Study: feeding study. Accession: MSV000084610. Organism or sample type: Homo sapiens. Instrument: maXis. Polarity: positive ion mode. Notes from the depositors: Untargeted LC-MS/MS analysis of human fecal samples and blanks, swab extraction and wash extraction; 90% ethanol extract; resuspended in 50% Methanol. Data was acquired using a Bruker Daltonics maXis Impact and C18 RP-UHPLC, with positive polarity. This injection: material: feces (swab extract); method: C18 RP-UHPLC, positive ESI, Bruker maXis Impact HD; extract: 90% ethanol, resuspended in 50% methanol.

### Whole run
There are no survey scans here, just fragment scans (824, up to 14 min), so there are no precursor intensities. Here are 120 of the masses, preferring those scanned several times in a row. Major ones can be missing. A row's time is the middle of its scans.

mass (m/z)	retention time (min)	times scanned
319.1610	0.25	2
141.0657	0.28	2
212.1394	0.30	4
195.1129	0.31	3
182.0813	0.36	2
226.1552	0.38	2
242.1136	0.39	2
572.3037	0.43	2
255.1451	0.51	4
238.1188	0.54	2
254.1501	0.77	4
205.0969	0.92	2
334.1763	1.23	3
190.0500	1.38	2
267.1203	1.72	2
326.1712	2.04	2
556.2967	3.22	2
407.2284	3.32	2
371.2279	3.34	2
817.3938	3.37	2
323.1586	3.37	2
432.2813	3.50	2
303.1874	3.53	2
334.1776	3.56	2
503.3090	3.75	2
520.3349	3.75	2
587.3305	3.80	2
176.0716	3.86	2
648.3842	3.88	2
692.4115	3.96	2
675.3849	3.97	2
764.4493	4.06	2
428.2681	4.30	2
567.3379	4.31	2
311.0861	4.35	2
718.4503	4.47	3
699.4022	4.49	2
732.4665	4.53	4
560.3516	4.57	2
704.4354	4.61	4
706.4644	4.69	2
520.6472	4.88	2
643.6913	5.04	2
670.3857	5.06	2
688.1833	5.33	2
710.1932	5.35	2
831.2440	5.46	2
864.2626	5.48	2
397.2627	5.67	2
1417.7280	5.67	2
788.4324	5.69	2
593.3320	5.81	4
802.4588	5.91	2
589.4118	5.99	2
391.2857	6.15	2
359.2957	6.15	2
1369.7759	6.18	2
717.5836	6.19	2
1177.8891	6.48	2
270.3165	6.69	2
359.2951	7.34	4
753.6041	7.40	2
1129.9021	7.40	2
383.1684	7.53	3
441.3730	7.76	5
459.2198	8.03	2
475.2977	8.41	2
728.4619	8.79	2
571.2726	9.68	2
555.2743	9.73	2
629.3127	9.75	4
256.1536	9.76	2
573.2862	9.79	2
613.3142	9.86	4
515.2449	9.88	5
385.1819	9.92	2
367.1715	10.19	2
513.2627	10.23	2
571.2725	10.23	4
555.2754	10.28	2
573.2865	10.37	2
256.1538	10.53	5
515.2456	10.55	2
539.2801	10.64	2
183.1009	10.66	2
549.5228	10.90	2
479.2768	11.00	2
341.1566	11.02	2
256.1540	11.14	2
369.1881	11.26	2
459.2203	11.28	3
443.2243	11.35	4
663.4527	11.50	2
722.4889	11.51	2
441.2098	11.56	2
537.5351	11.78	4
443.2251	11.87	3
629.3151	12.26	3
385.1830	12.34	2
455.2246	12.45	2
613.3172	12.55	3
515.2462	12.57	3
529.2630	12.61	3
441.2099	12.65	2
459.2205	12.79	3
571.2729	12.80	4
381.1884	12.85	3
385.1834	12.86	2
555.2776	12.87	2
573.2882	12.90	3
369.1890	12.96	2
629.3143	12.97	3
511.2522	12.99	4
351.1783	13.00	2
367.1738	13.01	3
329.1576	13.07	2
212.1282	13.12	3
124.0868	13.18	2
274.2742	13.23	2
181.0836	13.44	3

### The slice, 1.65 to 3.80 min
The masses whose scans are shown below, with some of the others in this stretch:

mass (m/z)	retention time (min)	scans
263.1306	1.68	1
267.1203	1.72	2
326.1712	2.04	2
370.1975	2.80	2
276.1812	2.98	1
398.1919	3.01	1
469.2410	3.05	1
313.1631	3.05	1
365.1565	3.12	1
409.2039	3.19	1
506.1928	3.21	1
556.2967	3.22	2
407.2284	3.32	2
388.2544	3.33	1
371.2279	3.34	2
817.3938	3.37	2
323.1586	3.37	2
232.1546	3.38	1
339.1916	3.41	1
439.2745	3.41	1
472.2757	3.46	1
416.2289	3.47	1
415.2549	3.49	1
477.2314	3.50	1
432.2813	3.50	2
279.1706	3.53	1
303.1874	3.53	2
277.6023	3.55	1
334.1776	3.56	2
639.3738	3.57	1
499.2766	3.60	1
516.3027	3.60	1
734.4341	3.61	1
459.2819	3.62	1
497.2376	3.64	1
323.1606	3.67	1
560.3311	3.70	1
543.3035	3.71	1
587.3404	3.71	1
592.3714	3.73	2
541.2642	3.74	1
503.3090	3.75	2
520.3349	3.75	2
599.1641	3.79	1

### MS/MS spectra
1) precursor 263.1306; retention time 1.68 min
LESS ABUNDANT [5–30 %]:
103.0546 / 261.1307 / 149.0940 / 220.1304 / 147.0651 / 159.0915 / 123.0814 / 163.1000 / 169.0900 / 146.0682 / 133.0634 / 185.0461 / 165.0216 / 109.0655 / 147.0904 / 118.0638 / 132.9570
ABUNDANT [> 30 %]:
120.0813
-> By mass alone: 120.0813 C8H10N+, 103.0546 C8H7+.

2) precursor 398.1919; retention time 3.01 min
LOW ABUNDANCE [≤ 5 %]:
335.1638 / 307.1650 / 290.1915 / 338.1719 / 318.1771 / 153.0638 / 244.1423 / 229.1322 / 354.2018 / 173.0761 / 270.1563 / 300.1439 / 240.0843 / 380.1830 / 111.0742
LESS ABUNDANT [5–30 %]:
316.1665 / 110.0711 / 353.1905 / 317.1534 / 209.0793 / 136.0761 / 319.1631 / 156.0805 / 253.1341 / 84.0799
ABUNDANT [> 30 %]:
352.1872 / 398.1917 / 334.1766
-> Ion formula probably C18H28N3O7+.
Assigned peaks:
398.1917 = precursor
352.1872 = C17H26N3O5+
338.1719 = C16H24N3O5+
335.1638 = C17H23N2O5+
334.1766 = C17H24N3O4+
316.1665 = C17H22N3O3+
307.1650 = C16H23N2O4+
253.1341 = C16H17N2O+
156.0805 = C11H10N+
136.0761 = C8H10NO+
110.0711 = C5H8N3+
84.0799 = C5H10N+

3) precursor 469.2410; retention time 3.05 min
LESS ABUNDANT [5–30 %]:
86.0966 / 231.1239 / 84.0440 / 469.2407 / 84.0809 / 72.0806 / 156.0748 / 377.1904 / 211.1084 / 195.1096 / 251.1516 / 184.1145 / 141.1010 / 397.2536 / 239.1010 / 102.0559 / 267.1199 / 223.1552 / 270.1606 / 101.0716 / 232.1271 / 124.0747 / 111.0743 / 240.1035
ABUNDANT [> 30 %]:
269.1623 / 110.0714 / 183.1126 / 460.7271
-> Ion formula probably C20H33N6O7+. This spectrum alone may not be enough to confirm it.
Assigned peaks:
469.2407 = precursor
397.2536 = C18H33N6O4+
270.1606 = C16H20N3O+
240.1035 = C15H14NO2+
211.1084 = C10H15N2O3+
195.1096 = C5H15N4O4+
183.1126 = C9H15N2O2+
110.0714 = C5H8N3+
102.0559 = C4H8NO2+
101.0716 = C4H9N2O+
86.0966 = C5H12N+
84.0809 = C5H10N+
84.0440 = C4H6NO+
72.0806 = C4H10N+

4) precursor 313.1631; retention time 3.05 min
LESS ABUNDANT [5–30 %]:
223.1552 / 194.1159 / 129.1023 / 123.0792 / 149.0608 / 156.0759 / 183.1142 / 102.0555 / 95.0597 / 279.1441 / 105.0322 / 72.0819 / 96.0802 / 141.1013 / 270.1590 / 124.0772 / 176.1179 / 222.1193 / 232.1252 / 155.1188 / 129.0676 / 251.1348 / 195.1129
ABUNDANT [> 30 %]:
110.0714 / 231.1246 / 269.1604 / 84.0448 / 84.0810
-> Precursor loses HNCO to 270.1590. By mass alone: 124.0772 C7H10NO+, 102.0555 C4H8NO2+, 84.0810 C5H10N+, 84.0448 C4H6NO+, 72.0819 C4H10N+.

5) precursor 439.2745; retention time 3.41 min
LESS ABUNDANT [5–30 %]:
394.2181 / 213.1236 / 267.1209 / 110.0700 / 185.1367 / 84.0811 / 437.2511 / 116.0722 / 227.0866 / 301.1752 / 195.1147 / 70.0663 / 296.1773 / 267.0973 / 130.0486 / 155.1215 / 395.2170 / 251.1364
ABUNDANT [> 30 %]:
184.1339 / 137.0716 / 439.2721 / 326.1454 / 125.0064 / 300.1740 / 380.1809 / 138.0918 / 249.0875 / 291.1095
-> Precursor loses C2H7N to 394.2181. By mass alone: 116.0722 C5H10NO2+, 84.0811 C5H10N+, 70.0663 C4H8N+.

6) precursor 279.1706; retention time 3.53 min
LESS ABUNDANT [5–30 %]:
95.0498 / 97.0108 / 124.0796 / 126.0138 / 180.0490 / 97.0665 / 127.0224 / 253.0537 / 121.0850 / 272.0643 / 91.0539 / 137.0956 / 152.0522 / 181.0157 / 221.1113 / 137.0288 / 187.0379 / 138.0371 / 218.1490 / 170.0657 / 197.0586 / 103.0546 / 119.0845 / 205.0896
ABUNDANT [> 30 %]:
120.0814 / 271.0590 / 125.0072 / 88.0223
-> Likely formula C15H22N2O3 ([M+H]+, ion C15H23N2O3+). Some main peaks are unassigned, so the spectrum may be mixed.

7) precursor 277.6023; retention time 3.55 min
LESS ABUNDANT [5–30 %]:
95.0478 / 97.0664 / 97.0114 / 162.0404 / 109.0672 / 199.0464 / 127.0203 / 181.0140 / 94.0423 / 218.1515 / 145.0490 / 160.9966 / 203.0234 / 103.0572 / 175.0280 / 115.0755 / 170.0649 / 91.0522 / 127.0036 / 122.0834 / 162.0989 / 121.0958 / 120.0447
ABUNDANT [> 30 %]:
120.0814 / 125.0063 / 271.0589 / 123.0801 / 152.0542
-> Unassigned.

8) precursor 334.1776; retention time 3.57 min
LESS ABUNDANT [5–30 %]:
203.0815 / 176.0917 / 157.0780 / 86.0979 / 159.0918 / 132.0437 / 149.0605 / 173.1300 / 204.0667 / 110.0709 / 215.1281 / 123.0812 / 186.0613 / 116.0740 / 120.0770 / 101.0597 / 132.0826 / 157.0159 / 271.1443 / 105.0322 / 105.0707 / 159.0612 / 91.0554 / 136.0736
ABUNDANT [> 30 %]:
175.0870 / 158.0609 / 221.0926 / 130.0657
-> Likely formula C17H23N3O4 ([M+H]+, ion C17H24N3O4+).
Candidates for C17H23N3O4 [M+H]+, with the chance of each:
CC(C)CC(NC(=O)C(N)CC1C(=O)Nc2ccccc21)C(=O)O 0.11
CC(C)CC(N)C(=O)NC(CC1C(=O)Nc2ccccc21)C(=O)O (in silico) 0.04
something else 0.85
Assigned peaks:
271.1443 = C16H19N2O2+
221.0926 = C11H13N2O3+
215.1281 = C11H19O4+
204.0667 = C11H10NO3+
203.0815 = C11H11N2O2+
175.0870 = C10H11N2O+
173.1300 = C8H17N2O2+
159.0918 = C10H11N2+
158.0609 = C10H8NO+
149.0605 = C9H9O2+
132.0437 = C8H6NO+
130.0657 = C9H8N+
120.0770 = C3H10N3O2+
110.0709 = C5H8N3+
105.0707 = C8H9+
101.0597 = C5H9O2+
91.0554 = C7H7+
86.0979 = C5H12N+

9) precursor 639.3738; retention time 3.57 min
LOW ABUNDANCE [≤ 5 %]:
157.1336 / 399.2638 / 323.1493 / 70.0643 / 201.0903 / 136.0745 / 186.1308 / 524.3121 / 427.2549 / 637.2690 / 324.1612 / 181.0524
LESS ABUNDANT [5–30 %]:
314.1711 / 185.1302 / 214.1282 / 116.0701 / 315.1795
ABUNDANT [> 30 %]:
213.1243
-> Likely formula C30H50N6O9 ([M+H]+, ion C30H51N6O9+).
Assigned peaks:
314.1711 = C14H24N3O5+
213.1243 = C10H17N2O3+
185.1302 = C9H17N2O2+
157.1336 = C8H17N2O+
116.0701 = C5H10NO2+

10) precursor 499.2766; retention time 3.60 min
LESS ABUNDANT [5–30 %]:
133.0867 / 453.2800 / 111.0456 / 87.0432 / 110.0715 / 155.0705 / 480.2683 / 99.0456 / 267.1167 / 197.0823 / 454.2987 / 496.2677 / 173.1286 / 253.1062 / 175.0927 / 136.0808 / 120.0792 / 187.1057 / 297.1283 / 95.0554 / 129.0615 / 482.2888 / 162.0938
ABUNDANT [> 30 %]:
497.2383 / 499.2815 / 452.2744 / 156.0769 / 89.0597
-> Ion formula probably C22H43O12+. A better scan would help confirm this.

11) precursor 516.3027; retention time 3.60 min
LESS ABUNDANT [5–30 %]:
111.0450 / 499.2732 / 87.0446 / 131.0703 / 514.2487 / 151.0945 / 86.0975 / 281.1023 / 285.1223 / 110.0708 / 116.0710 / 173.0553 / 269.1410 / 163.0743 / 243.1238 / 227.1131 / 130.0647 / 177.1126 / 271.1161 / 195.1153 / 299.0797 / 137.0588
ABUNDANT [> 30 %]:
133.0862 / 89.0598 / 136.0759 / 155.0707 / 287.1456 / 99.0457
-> Ranked ion formulas (unconfirmed): C23H42N5O8+ 0.18. By mass alone: 173.0553 C6H9N2O4+, 116.0710 C5H10NO2+, 89.0598 C4H9O2+, 87.0446 C4H7O2+, 86.0975 C5H12N+.

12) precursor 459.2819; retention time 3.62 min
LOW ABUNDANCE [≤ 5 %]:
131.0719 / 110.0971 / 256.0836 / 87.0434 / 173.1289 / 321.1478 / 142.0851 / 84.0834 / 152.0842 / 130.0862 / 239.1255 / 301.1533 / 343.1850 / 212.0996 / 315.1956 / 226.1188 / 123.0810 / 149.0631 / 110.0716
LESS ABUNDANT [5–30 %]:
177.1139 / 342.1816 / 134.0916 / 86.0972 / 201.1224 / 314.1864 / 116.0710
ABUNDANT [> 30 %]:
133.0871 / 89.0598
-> Likely decaethylene glycol, OCCOCCOCCOCCOCCOCCOCCOCCOCCOCCO (C20H42O11, [M+H]+). Class: Organooxygen compounds. A better scan would help confirm this.
Candidates for C20H42O11 [M+H]+, with the chance of each:
decaethylene glycol, OCCOCCOCCOCCOCCOCCOCCOCCOCCOCCO 0.79
something else 0.21
Assigned peaks:
177.1139 = C8H17O4+ (piece *CCOCCOCCOCCO)
133.0871 = C6H13O3+ (piece *CCOCCOCCO)
131.0719 = C6H11O3+
89.0598 = C4H9O2+ (piece *CCOCCO)
87.0434 = C4H7O2+

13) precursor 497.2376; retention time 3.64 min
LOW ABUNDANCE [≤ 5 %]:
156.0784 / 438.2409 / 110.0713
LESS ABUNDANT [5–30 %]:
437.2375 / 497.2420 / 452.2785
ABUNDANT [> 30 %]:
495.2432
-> Elutes with scan 12, and the two masses fit one molecule, C20H42O11, as [M+H]+ there and [M+K]+ here. That would make the ion C20H42KO11+.

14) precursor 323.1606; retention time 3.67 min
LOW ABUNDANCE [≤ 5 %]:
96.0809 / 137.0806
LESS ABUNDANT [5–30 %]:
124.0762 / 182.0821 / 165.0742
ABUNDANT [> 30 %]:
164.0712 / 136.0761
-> Ion formula probably C16H23N2O5+.
Assigned peaks:
182.0821 = C9H12NO3+
164.0712 = C9H10NO2+
136.0761 = C8H10NO+
124.0762 = C7H10NO+

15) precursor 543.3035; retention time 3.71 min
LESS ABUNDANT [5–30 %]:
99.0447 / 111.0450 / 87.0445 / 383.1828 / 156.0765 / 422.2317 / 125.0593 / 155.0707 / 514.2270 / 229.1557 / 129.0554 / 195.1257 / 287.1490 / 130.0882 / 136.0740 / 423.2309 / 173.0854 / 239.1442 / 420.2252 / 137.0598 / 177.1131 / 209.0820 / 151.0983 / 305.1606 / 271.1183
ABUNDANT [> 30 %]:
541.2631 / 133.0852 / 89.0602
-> Ion formula probably C24H47O13+.
Candidates for C24H46O13 [M+H]+, with the chance of each:
O=C(CCCCC(=O)OCCOCCOCCOCCOCCO)OCCOCCOCCOCCO (in silico) 0.09
OCCOCCOCCOCCOCCOC=COC=COCCOCCOCCOCCOCCO (in silico) 0.03
something else 0.88
Assigned peaks:
305.1606 = C14H25O7+
287.1490 = C14H23O6+
271.1183 = C13H19O6+
239.1442 = C17H19O+
209.0820 = C11H13O4+
177.1131 = C8H17O4+
155.0707 = C8H11O3+
151.0983 = C6H15O4+
137.0598 = C8H9O2+
133.0852 = C6H13O3+
129.0554 = C6H9O3+
125.0593 = C7H9O2+
111.0450 = C6H7O2+
99.0447 = C5H7O2+
89.0602 = C4H9O2+
87.0445 = C4H7O2+

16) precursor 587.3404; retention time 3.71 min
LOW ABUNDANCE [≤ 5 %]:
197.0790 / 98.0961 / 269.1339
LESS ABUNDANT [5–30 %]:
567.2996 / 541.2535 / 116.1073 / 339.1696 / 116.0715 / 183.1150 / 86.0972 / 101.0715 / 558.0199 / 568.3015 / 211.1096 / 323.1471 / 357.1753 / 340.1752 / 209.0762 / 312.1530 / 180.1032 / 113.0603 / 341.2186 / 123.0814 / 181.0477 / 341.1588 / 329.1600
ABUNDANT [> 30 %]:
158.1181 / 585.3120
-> By mass alone: 116.0715 C5H10NO2+, 101.0715 C4H9N2O+, 86.0972 C5H12N+.

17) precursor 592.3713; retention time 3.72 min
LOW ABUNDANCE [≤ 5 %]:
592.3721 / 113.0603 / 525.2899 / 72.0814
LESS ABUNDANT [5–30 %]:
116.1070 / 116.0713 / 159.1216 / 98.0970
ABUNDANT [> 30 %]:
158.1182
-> Ranked ion formulas (unconfirmed): C29H54NO11+ 0.81; C30H58NO6S2+ 0.12. If right, neutral C29H53NO11, [M+H]+. Under C29H54NO11+: fragments: 158.1182 C8H16NO2+, 116.1070 C6H14NO+, 116.0713 C5H10NO2+, 98.0970 C6H12N+.

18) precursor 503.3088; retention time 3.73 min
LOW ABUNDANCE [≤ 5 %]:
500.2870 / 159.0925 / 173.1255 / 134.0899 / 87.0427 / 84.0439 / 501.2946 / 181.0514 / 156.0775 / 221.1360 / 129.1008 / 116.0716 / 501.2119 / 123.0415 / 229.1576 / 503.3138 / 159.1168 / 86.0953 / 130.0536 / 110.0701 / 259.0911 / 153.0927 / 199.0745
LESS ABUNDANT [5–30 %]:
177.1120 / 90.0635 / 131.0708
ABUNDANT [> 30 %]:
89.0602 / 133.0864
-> C22H46O12, [M+H]+: undecaethylene glycol or an isomer (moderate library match). C(O)COCCOCCOCCOCCOCCOCCOCCOCCOCCOCCO.
Assigned peaks:
177.1120 = C8H17O4+
133.0864 = C6H13O3+
131.0708 = C6H11O3+
89.0602 = C4H9O2+

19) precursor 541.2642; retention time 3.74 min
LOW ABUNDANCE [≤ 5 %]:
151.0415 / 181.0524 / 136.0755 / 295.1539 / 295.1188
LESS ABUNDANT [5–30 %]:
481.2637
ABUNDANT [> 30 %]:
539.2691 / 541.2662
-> Elutes with scan 18, and together they fit one molecule, C22H46O12, as [M+H]+ there and [M+K]+ here. That would make the ion C22H46KO12+.

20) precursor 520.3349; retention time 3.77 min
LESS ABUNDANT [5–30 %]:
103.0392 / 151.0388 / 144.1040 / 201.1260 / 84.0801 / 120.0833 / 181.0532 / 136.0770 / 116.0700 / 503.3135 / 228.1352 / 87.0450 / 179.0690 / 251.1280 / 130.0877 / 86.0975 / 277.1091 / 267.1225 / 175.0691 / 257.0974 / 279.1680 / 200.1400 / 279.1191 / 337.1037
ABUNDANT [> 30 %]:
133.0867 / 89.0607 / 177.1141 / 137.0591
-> Appears at about the same time as scan 18, and together they fit one molecule, C22H46O12, as [M+H]+ there and [M+NH4]+ here. That would make the ion C22H50NO12+.
Assigned peaks:
277.1091 = C15H17O5+
267.1225 = C14H19O5+
251.1280 = C14H19O4+
177.1141 = C8H17O4+
151.0388 = C8H7O3+
137.0591 = C8H9O2+
133.0867 = C6H13O3+
103.0392 = C4H7O3+
89.0607 = C4H9O2+
87.0450 = C4H7O2+

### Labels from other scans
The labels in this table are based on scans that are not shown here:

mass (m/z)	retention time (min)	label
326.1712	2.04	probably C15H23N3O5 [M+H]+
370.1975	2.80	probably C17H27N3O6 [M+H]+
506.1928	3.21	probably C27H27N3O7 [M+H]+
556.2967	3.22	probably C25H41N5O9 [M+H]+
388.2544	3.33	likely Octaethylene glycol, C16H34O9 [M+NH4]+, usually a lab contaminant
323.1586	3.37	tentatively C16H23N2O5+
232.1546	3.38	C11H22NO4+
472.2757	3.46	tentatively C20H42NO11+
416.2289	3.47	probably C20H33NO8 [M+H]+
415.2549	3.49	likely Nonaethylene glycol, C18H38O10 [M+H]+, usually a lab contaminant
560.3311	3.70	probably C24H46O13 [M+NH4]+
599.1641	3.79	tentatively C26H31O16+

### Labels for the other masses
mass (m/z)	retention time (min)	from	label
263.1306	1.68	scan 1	unknown
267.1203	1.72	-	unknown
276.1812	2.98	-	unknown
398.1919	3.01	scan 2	tentatively C18H28N3O7+
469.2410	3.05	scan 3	tentatively C20H33N6O7+
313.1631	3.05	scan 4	unknown
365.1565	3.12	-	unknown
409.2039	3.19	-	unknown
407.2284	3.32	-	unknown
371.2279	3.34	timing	probably [M+H]+ of the molecule that gives 388.2544 (likely Octaethylene glycol), usually a lab contaminant
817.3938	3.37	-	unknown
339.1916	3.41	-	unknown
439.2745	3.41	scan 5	unknown
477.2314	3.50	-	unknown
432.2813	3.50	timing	probably [M+NH4]+ of the molecule that gives 415.2549 (likely Nonaethylene glycol), usually a lab contaminant
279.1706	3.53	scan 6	probably C15H22N2O3 [M+H]+ (the spectrum may be mixed)
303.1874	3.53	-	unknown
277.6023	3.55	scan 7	unknown
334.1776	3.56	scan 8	probably C17H23N3O4 [M+H]+
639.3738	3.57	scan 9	probably C30H50N6O9 [M+H]+
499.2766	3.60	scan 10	tentatively C22H43O12+, in a PEG-type series, so probably a contaminant
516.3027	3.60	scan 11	unknown
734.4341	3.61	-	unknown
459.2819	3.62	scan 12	likely decaethylene glycol, C20H42O11 [M+H]+, usually a lab contaminant
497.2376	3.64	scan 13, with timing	probably [M+K]+ of the molecule that gives 459.2819 (likely decaethylene glycol), usually a lab contaminant
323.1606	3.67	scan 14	tentatively C16H23N2O5+
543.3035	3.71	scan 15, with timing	probably [M+H]+ of the molecule that gives 560.3311 (C24H46O13)
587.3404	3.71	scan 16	unknown
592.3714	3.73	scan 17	unknown
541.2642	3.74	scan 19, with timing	probably [M+K]+ of the molecule that gives 503.3090 (tentatively undecaethylene glycol or an isomer), usually a lab contaminant
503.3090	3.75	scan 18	tentatively undecaethylene glycol or an isomer, C22H46O12 [M+H]+, usually a lab contaminant
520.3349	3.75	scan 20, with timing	probably [M+NH4]+ of the molecule that gives 503.3090 (tentatively undecaethylene glycol or an isomer), usually a lab contaminant

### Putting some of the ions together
- At 3.33 min, 2 masses probably come from one molecule, likely Octaethylene glycol (C16H34O9), usually a lab contaminant: 388.2544 [M+NH4]+ and 371.2279 [M+H]+.
- At 3.49 min, 2 masses probably come from one molecule, likely Nonaethylene glycol (C18H38O10), usually a lab contaminant: 415.2549 [M+H]+ and 432.2813 [M+NH4]+.
- At 3.62 min, 2 masses probably come from one molecule, likely decaethylene glycol (C20H42O11), usually a lab contaminant: 459.2819 [M+H]+ and 497.2376 [M+K]+.
- At 3.70 min, 2 masses probably come from one molecule, C24H46O13: 560.3311 [M+NH4]+ and 543.3035 [M+H]+.
- At 3.75 min, 3 masses probably come from one molecule, tentatively undecaethylene glycol or an isomer (C22H46O12), usually a lab contaminant: 503.3090 [M+H]+, 520.3349 [M+NH4]+ and 541.2642 [M+K]+.